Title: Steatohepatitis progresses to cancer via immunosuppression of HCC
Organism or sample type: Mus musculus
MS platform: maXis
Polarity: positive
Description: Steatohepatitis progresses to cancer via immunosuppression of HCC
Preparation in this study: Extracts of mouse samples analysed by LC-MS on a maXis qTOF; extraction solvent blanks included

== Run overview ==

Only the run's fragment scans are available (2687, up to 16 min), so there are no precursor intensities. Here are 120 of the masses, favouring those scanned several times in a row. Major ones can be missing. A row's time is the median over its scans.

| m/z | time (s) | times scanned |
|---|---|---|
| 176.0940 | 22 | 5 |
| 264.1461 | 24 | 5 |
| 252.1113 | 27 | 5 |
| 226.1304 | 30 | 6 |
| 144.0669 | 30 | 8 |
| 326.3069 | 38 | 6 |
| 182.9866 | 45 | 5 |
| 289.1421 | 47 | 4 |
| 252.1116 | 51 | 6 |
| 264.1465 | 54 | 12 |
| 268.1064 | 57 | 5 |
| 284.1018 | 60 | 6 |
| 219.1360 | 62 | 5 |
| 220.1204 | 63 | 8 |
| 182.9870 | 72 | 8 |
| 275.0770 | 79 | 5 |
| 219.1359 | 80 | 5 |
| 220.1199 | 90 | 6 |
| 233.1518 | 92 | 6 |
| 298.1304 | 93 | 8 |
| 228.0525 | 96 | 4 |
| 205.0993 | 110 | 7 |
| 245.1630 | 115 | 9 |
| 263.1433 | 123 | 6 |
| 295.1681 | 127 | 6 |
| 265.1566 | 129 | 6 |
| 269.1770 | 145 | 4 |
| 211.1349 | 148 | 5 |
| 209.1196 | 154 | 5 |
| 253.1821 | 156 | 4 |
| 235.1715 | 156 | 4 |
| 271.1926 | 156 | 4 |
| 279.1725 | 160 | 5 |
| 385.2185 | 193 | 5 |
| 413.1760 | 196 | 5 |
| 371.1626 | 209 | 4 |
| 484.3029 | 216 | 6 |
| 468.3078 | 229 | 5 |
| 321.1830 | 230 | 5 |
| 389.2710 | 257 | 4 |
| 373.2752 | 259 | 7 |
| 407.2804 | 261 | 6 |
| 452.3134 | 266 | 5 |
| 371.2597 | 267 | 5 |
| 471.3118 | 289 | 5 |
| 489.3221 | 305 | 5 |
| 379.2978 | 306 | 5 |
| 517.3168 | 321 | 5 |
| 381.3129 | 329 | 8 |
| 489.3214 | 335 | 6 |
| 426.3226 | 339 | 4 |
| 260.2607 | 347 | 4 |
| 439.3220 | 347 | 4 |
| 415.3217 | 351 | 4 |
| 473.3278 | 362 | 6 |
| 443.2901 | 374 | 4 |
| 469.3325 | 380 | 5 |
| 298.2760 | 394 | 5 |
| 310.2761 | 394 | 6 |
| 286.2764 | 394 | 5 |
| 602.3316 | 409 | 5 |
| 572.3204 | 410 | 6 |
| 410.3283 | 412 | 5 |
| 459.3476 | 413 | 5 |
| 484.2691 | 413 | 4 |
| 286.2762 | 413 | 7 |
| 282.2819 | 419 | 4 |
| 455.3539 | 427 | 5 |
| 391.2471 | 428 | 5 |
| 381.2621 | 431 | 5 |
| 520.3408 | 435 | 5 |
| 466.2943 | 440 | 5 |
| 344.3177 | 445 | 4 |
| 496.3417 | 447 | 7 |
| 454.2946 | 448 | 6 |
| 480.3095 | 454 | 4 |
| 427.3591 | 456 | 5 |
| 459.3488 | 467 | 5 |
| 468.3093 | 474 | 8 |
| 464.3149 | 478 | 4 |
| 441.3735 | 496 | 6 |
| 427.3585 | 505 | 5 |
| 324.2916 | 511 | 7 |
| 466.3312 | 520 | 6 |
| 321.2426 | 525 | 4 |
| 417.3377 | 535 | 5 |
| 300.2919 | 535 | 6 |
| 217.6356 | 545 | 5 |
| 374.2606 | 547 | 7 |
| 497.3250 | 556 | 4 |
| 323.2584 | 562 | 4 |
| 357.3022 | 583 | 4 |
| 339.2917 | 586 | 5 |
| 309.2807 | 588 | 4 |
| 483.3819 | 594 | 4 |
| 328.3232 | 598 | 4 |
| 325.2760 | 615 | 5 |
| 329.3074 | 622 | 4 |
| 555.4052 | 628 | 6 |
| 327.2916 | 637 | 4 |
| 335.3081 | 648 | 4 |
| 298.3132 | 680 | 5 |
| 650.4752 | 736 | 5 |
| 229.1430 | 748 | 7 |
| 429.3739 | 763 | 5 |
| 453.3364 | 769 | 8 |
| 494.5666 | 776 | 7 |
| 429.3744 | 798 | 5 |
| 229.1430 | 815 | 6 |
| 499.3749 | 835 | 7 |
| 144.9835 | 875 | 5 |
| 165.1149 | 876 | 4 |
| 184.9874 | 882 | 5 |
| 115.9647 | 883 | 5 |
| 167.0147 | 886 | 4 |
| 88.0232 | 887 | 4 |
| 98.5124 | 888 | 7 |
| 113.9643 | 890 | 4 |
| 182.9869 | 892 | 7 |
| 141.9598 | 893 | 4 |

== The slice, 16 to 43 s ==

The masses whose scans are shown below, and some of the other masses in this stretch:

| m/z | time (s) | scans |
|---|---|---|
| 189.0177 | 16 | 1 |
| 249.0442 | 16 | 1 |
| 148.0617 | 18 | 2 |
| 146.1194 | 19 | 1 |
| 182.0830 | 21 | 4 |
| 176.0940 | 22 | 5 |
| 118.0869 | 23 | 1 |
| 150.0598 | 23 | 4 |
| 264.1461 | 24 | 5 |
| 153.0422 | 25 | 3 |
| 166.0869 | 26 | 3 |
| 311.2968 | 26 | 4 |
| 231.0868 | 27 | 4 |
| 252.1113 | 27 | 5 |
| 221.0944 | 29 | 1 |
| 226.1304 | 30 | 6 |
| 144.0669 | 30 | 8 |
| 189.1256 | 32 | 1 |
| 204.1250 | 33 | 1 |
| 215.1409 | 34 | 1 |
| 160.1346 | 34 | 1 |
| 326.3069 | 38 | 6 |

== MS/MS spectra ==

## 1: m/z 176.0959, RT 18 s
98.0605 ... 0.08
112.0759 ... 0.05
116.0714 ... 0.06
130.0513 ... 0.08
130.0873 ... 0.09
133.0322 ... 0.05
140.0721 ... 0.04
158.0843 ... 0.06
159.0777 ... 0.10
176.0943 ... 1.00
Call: Precursor loses H2O to 158.0843.

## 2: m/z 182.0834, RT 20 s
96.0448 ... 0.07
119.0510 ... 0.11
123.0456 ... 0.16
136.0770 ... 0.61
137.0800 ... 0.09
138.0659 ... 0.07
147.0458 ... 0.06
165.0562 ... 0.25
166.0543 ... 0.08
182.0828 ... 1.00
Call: [M+H]+ of C9H11NO3, probably Tyrosine, NC(Cc1ccc(O)cc1)C(=O)O. Class: Carboxylic acids and derivatives.
Peak assignments: 96.0448 C5H6NO+ (C4H6O2 lost); 119.0510 C8H7O+ (CH5NO2 lost); 123.0456 C7H7O2+ (C2H5NO lost); 136.0770 C8H10NO+ tyrosine immonium; 147.0458 C9H7O2+ (H2O + NH3 lost); 165.0562 C9H9O3+ (NH3 lost); 182.0828 C9H12NO3+ (precursor)
Structure candidates for C9H11NO3 [M+H]+, most likely first: Tyrosine, NC(Cc1ccc(O)cc1)C(=O)O, p=0.85; none of these, p=0.15

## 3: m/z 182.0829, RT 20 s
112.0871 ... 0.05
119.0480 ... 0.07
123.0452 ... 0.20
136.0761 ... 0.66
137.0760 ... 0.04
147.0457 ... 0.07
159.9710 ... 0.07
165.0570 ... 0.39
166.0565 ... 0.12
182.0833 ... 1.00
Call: [M+H]+ of C9H11NO3, probably Tyrosine, NC(Cc1ccc(O)cc1)C(=O)O. Class: Carboxylic acids and derivatives. A better scan would help confirm this.
Peak assignments: 123.0452 C7H7O2+ (C2H5NO lost); 136.0761 C8H10NO+ tyrosine immonium; 147.0457 C9H7O2+ (H2O + NH3 lost); 182.0833 C9H12NO3+ (precursor)
Structure candidates for C9H11NO3 [M+H]+, most likely first: Tyrosine, NC(Cc1ccc(O)cc1)C(=O)O, p=0.90; none of these, p=0.10

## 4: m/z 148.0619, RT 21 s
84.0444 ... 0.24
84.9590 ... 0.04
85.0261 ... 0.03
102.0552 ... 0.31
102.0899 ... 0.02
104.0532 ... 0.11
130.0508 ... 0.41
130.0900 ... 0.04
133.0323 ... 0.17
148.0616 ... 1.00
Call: [M+H]+ of C5H9NO4, probably glutamic acid, NC(CCC(=O)O)C(=O)O. A better scan would help confirm this.
Peak assignments: 84.0444 C4H6NO+ (CH2O2 + H2O lost); 102.0552 C4H8NO2+ (CH2O2 lost); 130.0508 C5H8NO3+ (H2O lost); 148.0616 C5H10NO4+ (precursor)
Structure candidates for C5H9NO4 [M+H]+, most likely first: glutamic acid, NC(CCC(=O)O)C(=O)O, p=0.71; threo-beta-Methylaspartic acid, CC(C(=O)O)C(N)C(=O)O, p=0.04; none of these, p=0.25

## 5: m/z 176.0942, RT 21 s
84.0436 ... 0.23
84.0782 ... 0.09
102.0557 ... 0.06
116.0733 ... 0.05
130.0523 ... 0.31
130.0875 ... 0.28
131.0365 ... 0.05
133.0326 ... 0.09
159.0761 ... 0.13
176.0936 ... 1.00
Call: Precursor loses C2H7N to 131.0365, C2H6O to 130.0523, C2H4O2 to 116.0733. By mass alone: 102.0557 C4H8NO2+.

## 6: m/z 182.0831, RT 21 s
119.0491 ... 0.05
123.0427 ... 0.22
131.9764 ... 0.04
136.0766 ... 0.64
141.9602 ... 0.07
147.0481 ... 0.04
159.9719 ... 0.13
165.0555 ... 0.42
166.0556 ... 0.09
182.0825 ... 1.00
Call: [M+H]+ of C9H11NO3, probably Tyrosine, NC(Cc1ccc(O)cc1)C(=O)O. Class: Carboxylic acids and derivatives. A better scan would help confirm this.
Peak assignments: 119.0491 C8H7O+ (CH5NO2 lost); 136.0766 C8H10NO+ tyrosine immonium; 165.0555 C9H9O3+ (NH3 lost); 182.0825 C9H12NO3+ (precursor)
Structure candidates for C9H11NO3 [M+H]+, most likely first: Tyrosine, NC(Cc1ccc(O)cc1)C(=O)O, p=0.89; none of these, p=0.11

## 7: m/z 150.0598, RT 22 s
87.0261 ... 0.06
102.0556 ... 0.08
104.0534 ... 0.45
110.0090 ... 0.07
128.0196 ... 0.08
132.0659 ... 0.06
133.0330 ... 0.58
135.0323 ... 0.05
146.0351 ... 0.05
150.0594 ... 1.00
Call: [M+H]+ of C5H11NO2S, probably Methionine, CSCCC(N)C(=O)O. Class: Carboxylic acids and derivatives. A better scan would help confirm this.
Peak assignments: 87.0261 C4H7S+ (CH5NO2 lost); 102.0556 C4H8NO2+ (CH4S lost); 104.0534 C4H10NS+ (CH2O2 lost); 133.0330 C5H9O2S+ (NH3 lost); 150.0594 C5H12NO2S+ (precursor)
Structure candidates for C5H11NO2S [M+H]+, most likely first: Methionine, CSCCC(N)C(=O)O, p=0.81; none of these, p=0.19

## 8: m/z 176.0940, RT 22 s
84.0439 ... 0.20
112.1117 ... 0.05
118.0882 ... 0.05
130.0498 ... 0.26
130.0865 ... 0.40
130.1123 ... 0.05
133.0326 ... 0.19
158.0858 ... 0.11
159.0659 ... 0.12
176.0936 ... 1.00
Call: By mass alone: 112.1117 C7H14N+.

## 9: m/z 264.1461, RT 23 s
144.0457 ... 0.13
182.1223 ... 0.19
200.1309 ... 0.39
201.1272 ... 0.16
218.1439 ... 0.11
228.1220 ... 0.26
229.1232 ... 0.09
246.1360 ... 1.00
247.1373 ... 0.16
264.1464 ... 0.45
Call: C11H22NO6+; most likely C11H21NO6 as [M+H]+. No structure assigned. Class: Carboxylic acids and derivatives. A better scan would help confirm this.
Peak assignments: 144.0457 C9H6NO+; 228.1220 C11H18NO4+ (2 H2O lost); 246.1360 C11H20NO5+ (H2O lost); 264.1464 C11H22NO6+ (precursor)
Structure candidates for C11H21NO6 [M+H]+, most likely first: CC(C)CC(NCC(=O)C(O)C(O)CO)C(=O)O, p=0.17; CC(C)CC(NCC1(O)OCC(O)C1O)C(=O)O (in silico), p=0.05; none of these, p=0.78

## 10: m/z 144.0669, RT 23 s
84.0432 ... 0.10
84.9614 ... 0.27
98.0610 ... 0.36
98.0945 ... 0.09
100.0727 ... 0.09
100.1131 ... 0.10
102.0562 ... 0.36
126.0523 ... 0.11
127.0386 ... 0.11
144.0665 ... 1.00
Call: C6H10NO3+; most likely C6H9NO3 as [M+H]+. No structure assigned.

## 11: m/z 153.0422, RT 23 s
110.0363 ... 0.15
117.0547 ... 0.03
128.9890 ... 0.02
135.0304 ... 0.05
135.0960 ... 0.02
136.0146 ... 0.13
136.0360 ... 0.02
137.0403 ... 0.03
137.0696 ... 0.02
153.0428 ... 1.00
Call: C5H5N4O2+; most likely C5H4N4O2 as [M+H]+. No structure assigned.
Peak assignments: 110.0363 C4H4N3O+ (HNCO lost); 135.0304 C5H3N4O+ (H2O lost); 153.0428 C5H5N4O2+ (precursor)
Structure candidates for C5H4N4O2 [M+H]+, most likely first: Oxypurinol, O=c1nc2[nH][nH]cc-2c(=O)[nH]1, p=0.43; 5-amino-1H-imidazo[4,5-d][1,3]oxazin-7-one, Nc1nc2nc[nH]c2c(=O)o1, p=0.05; none of these, p=0.52

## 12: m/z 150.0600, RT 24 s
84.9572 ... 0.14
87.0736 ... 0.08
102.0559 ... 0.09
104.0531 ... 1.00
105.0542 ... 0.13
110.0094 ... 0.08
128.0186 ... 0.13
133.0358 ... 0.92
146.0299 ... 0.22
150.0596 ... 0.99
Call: Best ion formula, uncertain: C5H12NO2S+. A better scan would help confirm this.

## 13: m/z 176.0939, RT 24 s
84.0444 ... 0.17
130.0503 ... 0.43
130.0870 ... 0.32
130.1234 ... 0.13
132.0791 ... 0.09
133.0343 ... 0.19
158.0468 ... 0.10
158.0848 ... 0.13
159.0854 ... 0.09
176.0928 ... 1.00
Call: The ion is C7H14NO4+. A better scan would help confirm this.

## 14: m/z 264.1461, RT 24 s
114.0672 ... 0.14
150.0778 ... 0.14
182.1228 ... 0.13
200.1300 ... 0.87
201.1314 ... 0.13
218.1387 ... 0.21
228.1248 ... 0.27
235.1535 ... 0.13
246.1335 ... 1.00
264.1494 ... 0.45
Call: C11H22NO6+; most likely C11H21NO6 as [M+H]+. No structure assigned. Class: Carboxylic acids and derivatives. A better scan would help confirm this.
Peak assignments: 150.0778 C5H12NO4+; 200.1300 C10H18NO3+ (CH2O2 + H2O lost); 218.1387 C10H20NO4+ (CH2O2 lost); 228.1248 C11H18NO4+ (2 H2O lost); 246.1335 C11H20NO5+ (H2O lost)
Structure candidates for C11H21NO6 [M+H]+, most likely first: CC(C)CC(NCC(=O)C(O)C(O)CO)C(=O)O, p=0.17; CC(C)CC(NCC1(O)OCC(O)C1O)C(=O)O (in silico), p=0.05; none of these, p=0.78

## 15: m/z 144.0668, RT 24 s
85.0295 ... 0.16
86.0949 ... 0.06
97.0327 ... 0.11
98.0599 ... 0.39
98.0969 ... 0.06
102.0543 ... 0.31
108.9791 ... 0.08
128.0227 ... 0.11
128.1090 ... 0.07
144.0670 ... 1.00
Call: C6H10NO3+; most likely C6H9NO3 as [M+H]+. No structure assigned.

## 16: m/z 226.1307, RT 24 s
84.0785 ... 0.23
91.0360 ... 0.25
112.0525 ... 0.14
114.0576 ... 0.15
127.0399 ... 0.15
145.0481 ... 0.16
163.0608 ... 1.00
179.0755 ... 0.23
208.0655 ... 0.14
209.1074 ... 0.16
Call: The ion is C8H20NO6+. A better scan would help confirm this.

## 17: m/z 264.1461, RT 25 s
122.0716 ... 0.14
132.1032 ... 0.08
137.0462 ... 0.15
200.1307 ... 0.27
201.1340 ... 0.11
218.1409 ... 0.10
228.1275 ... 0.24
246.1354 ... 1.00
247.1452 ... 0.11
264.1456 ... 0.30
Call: C11H22NO6+; most likely C11H21NO6 as [M+H]+. No structure assigned. Class: Carboxylic acids and derivatives. A better scan would help confirm this.
Peak assignments: 132.1032 C6H14NO2+; 137.0462 C4H9O5+; 200.1307 C10H18NO3+ (CH2O2 + H2O lost); 218.1409 C10H20NO4+ (CH2O2 lost); 246.1354 C11H20NO5+ (H2O lost); 264.1456 C11H22NO6+ (precursor)
Structure candidates for C11H21NO6 [M+H]+, most likely first: CC(C)CC(NCC(=O)C(O)C(O)CO)C(=O)O, p=0.17; CC(C)CC(NCC1(O)OCC(O)C1O)C(=O)O (in silico), p=0.05; none of these, p=0.78

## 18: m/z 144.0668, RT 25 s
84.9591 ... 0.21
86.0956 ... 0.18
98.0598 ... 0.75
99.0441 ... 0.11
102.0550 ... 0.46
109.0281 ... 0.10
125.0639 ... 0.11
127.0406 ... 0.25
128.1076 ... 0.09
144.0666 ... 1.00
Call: C6H10NO3+; most likely C6H9NO3 as [M+H]+. No structure assigned.
Peak assignments: 98.0598 C5H8NO+ (CH2O2 lost); 99.0441 C5H7O2+ (CH3NO lost); 102.0550 C4H8NO2+ (C2H2O lost); 109.0281 C6H5O2+ (H2O + NH3 lost); 127.0406 C6H7O3+ (NH3 lost); 144.0666 C6H10NO3+ (precursor)

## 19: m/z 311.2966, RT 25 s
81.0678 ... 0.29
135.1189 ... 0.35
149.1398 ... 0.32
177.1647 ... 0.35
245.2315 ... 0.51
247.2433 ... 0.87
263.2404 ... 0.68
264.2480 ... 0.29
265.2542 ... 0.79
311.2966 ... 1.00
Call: C20H39O2+; most likely C20H38O2 as [M+H]+. No structure assigned.

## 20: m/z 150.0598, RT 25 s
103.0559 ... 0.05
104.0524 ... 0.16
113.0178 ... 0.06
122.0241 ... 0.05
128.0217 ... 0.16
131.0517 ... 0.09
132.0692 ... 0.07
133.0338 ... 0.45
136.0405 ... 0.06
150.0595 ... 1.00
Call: Best ion formula, uncertain: C5H12NO2S+. A better scan would help confirm this.

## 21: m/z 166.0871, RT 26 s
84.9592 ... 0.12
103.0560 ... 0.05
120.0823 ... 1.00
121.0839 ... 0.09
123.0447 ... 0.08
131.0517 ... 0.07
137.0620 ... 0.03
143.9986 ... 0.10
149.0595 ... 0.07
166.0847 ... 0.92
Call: Precursor loses CH2O2 to 120.0823. Candidate ion formulas, none certain: C9H12NO2+ 0.89. If right, neutral C9H11NO2, [M+H]+. If C9H12NO2+: assigned ions: 149.0595 C9H9O2+, 123.0447 C7H7O2+, 120.0823 C8H10N+, 103.0560 C8H7+. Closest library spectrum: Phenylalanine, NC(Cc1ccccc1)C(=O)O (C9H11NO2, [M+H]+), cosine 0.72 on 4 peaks; too weak to name it.

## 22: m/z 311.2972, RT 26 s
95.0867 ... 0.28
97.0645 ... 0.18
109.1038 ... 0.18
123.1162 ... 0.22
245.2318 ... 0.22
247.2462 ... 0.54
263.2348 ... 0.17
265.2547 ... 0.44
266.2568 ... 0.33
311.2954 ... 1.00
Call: Best ion formula, uncertain: C20H39O2+.

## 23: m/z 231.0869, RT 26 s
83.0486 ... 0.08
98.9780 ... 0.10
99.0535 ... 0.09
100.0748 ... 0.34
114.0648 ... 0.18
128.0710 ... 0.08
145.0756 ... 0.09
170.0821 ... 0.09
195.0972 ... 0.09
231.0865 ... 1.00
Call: Best ion formula, uncertain: C10H15O6+. This spectrum alone may not be enough to confirm it.

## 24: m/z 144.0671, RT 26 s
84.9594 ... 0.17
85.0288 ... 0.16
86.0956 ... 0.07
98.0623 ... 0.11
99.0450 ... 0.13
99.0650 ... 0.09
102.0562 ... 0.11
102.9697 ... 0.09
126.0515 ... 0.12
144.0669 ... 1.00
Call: Best ion formula, uncertain: C6H10NO3+. A better scan would help confirm this.

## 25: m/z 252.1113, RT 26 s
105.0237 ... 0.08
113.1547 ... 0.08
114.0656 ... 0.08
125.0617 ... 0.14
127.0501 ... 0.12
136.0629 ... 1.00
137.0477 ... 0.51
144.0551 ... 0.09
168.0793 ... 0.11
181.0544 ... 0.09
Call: Tentatively cordycepin, Nc1ncnc2c1ncn2C1OC(CO)CC1O or a related isomer (C10H13N5O3, [M+H]+). A better scan would help confirm this.
Peak assignments: 114.0656 C4H8N3O+; 127.0501 C5H7N2O2+; 136.0629 C5H6N5+; 144.0551 C8H6N3+
Structure candidates for C10H13N5O3 [M+H]+, most likely first: cordycepin, Nc1ncnc2c1ncn2C1OC(CO)CC1O, p=0.22; 5'-deoxyadenosine, CC1OC(n2cnc3c(N)ncnc32)C(O)C1O, p=0.04; Oxetanocin A, Nc1ncnc2c1ncn2C1OC(CO)C1CO, p=0.03; none of these, p=0.71

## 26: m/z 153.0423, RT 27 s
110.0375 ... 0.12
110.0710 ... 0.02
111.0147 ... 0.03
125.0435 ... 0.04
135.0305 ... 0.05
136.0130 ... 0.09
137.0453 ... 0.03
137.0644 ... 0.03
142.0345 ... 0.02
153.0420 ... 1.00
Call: Best ion formula, uncertain: C5H5N4O2+.

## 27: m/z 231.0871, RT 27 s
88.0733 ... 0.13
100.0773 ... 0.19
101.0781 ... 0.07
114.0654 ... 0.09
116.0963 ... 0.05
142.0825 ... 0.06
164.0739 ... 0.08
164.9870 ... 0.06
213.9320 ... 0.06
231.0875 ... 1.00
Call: By mass alone: 100.0773 C5H10NO+.

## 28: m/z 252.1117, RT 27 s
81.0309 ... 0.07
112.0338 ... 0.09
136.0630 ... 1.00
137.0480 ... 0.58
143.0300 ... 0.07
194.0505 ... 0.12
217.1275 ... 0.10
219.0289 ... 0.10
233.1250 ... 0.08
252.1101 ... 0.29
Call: C10H14N5O3+; most likely C10H13N5O3 as [M+H]+. No structure assigned. A better scan would help confirm this.
Peak assignments: 136.0630 C5H6N5+; 252.1101 C10H14N5O3+ (precursor)
Structure candidates for C10H13N5O3 [M+H]+, most likely first: cordycepin, Nc1ncnc2c1ncn2C1OC(CO)CC1O, p=0.10; 5'-deoxyadenosine, CC1OC(n2cnc3c(N)ncnc32)C(O)C1O, p=0.04; Oxetanocin A, Nc1ncnc2c1ncn2C1OC(CO)C1CO, p=0.03; none of these, p=0.83

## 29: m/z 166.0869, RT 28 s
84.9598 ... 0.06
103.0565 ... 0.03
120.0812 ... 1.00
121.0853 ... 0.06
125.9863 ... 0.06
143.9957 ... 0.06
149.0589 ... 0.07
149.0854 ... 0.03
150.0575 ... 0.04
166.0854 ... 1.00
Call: C9H12NO2+; most likely C9H11NO2 as [M+H]+. No structure assigned. A better scan would help confirm this.
Peak assignments: 120.0812 C8H10N+ (CH2O2 lost); 149.0589 C9H9O2+ (NH3 lost); 166.0854 C9H12NO2+ (precursor)
Structure candidates, most likely first: Phenylalanine, NC(Cc1ccccc1)C(=O)O as [M+H]+, p=0.18; Cinnamic acid, O=C(O)C=Cc1ccccc1 as [M+NH4]+, p=0.03; none of these, p=0.79

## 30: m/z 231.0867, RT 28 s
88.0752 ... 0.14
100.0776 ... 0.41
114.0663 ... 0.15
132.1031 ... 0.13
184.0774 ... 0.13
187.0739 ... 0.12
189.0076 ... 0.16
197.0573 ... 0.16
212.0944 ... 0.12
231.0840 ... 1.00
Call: Best ion formula, uncertain: C8H16NaO6+. Another ion of the same compound would help confirm this.

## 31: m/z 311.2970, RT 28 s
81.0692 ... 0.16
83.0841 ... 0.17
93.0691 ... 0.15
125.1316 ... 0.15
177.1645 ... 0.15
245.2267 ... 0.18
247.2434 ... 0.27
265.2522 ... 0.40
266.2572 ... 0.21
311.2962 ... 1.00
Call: Probably FA 18:1 ethyl ester, C20H38O2, as [M+H]+.

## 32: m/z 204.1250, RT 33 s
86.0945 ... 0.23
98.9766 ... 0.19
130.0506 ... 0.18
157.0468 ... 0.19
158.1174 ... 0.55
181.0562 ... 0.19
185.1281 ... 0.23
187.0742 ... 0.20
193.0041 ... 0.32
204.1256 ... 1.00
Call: Best ion formula, uncertain: C9H18NO4+. A better scan would help confirm this.

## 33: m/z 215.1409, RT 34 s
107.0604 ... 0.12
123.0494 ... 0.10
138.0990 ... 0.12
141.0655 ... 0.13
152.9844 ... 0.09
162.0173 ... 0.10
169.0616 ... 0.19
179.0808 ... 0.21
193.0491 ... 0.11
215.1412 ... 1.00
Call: Best ion formula, uncertain: C10H19N2O3+. A better scan would help confirm this.

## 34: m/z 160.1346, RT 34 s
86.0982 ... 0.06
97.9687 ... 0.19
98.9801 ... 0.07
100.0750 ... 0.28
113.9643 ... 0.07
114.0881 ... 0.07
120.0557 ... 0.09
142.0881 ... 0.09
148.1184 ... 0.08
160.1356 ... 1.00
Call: Unknown.

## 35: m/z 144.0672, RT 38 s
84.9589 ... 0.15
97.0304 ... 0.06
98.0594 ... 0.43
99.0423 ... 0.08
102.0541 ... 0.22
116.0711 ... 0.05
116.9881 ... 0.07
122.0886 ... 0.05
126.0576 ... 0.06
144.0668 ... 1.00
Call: Best ion formula, uncertain: C6H10NO3+. A better scan would help confirm this.
Peak assignments: 98.0594 C5H8NO+ (CH2O2 lost); 102.0541 C4H8NO2+ (C2H2O lost); 116.0711 C5H10NO2+ (CO lost); 144.0668 C6H10NO3+ (precursor)

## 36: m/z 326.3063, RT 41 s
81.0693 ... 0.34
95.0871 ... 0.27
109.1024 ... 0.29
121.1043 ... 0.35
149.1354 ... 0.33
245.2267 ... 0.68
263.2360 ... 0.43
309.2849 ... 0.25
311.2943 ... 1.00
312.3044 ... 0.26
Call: The ion is C20H40NO2+.

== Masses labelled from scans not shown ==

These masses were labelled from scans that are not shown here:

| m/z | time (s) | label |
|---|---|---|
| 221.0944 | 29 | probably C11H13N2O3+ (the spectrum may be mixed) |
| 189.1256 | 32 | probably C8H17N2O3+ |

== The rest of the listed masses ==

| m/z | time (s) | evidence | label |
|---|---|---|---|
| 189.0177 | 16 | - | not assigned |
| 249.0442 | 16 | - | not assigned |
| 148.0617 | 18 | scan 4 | likely glutamic acid, C5H9NO4 [M+H]+ |
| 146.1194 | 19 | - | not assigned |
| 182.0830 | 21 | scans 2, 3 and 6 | likely Tyrosine, C9H11NO3 [M+H]+ |
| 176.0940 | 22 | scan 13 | probably C7H14NO4+ |
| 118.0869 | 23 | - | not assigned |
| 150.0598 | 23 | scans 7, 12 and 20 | likely Methionine, C5H11NO2S [M+H]+ |
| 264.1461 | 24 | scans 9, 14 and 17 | probably C11H21NO6 [M+H]+ |
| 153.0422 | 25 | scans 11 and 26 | probably C5H4N4O2 [M+H]+ |
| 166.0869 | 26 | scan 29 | probably C9H11NO2 [M+H]+ |
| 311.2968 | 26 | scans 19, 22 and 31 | likely FA 18:1 ethyl ester, C20H38O2 [M+H]+ |
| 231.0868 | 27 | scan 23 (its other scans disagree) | tentatively C10H15O6+ |
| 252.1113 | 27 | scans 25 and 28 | tentatively cordycepin or an isomer, C10H13N5O3 [M+H]+ |
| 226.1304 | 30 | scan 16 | probably C8H20NO6+ |
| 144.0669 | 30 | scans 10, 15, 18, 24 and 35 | probably C6H9NO3 [M+H]+ |
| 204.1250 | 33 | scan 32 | tentatively C9H18NO4+ |
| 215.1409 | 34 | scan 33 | tentatively C10H19N2O3+ |
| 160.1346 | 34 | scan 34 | not assigned |
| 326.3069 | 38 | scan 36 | probably C20H40NO2+ |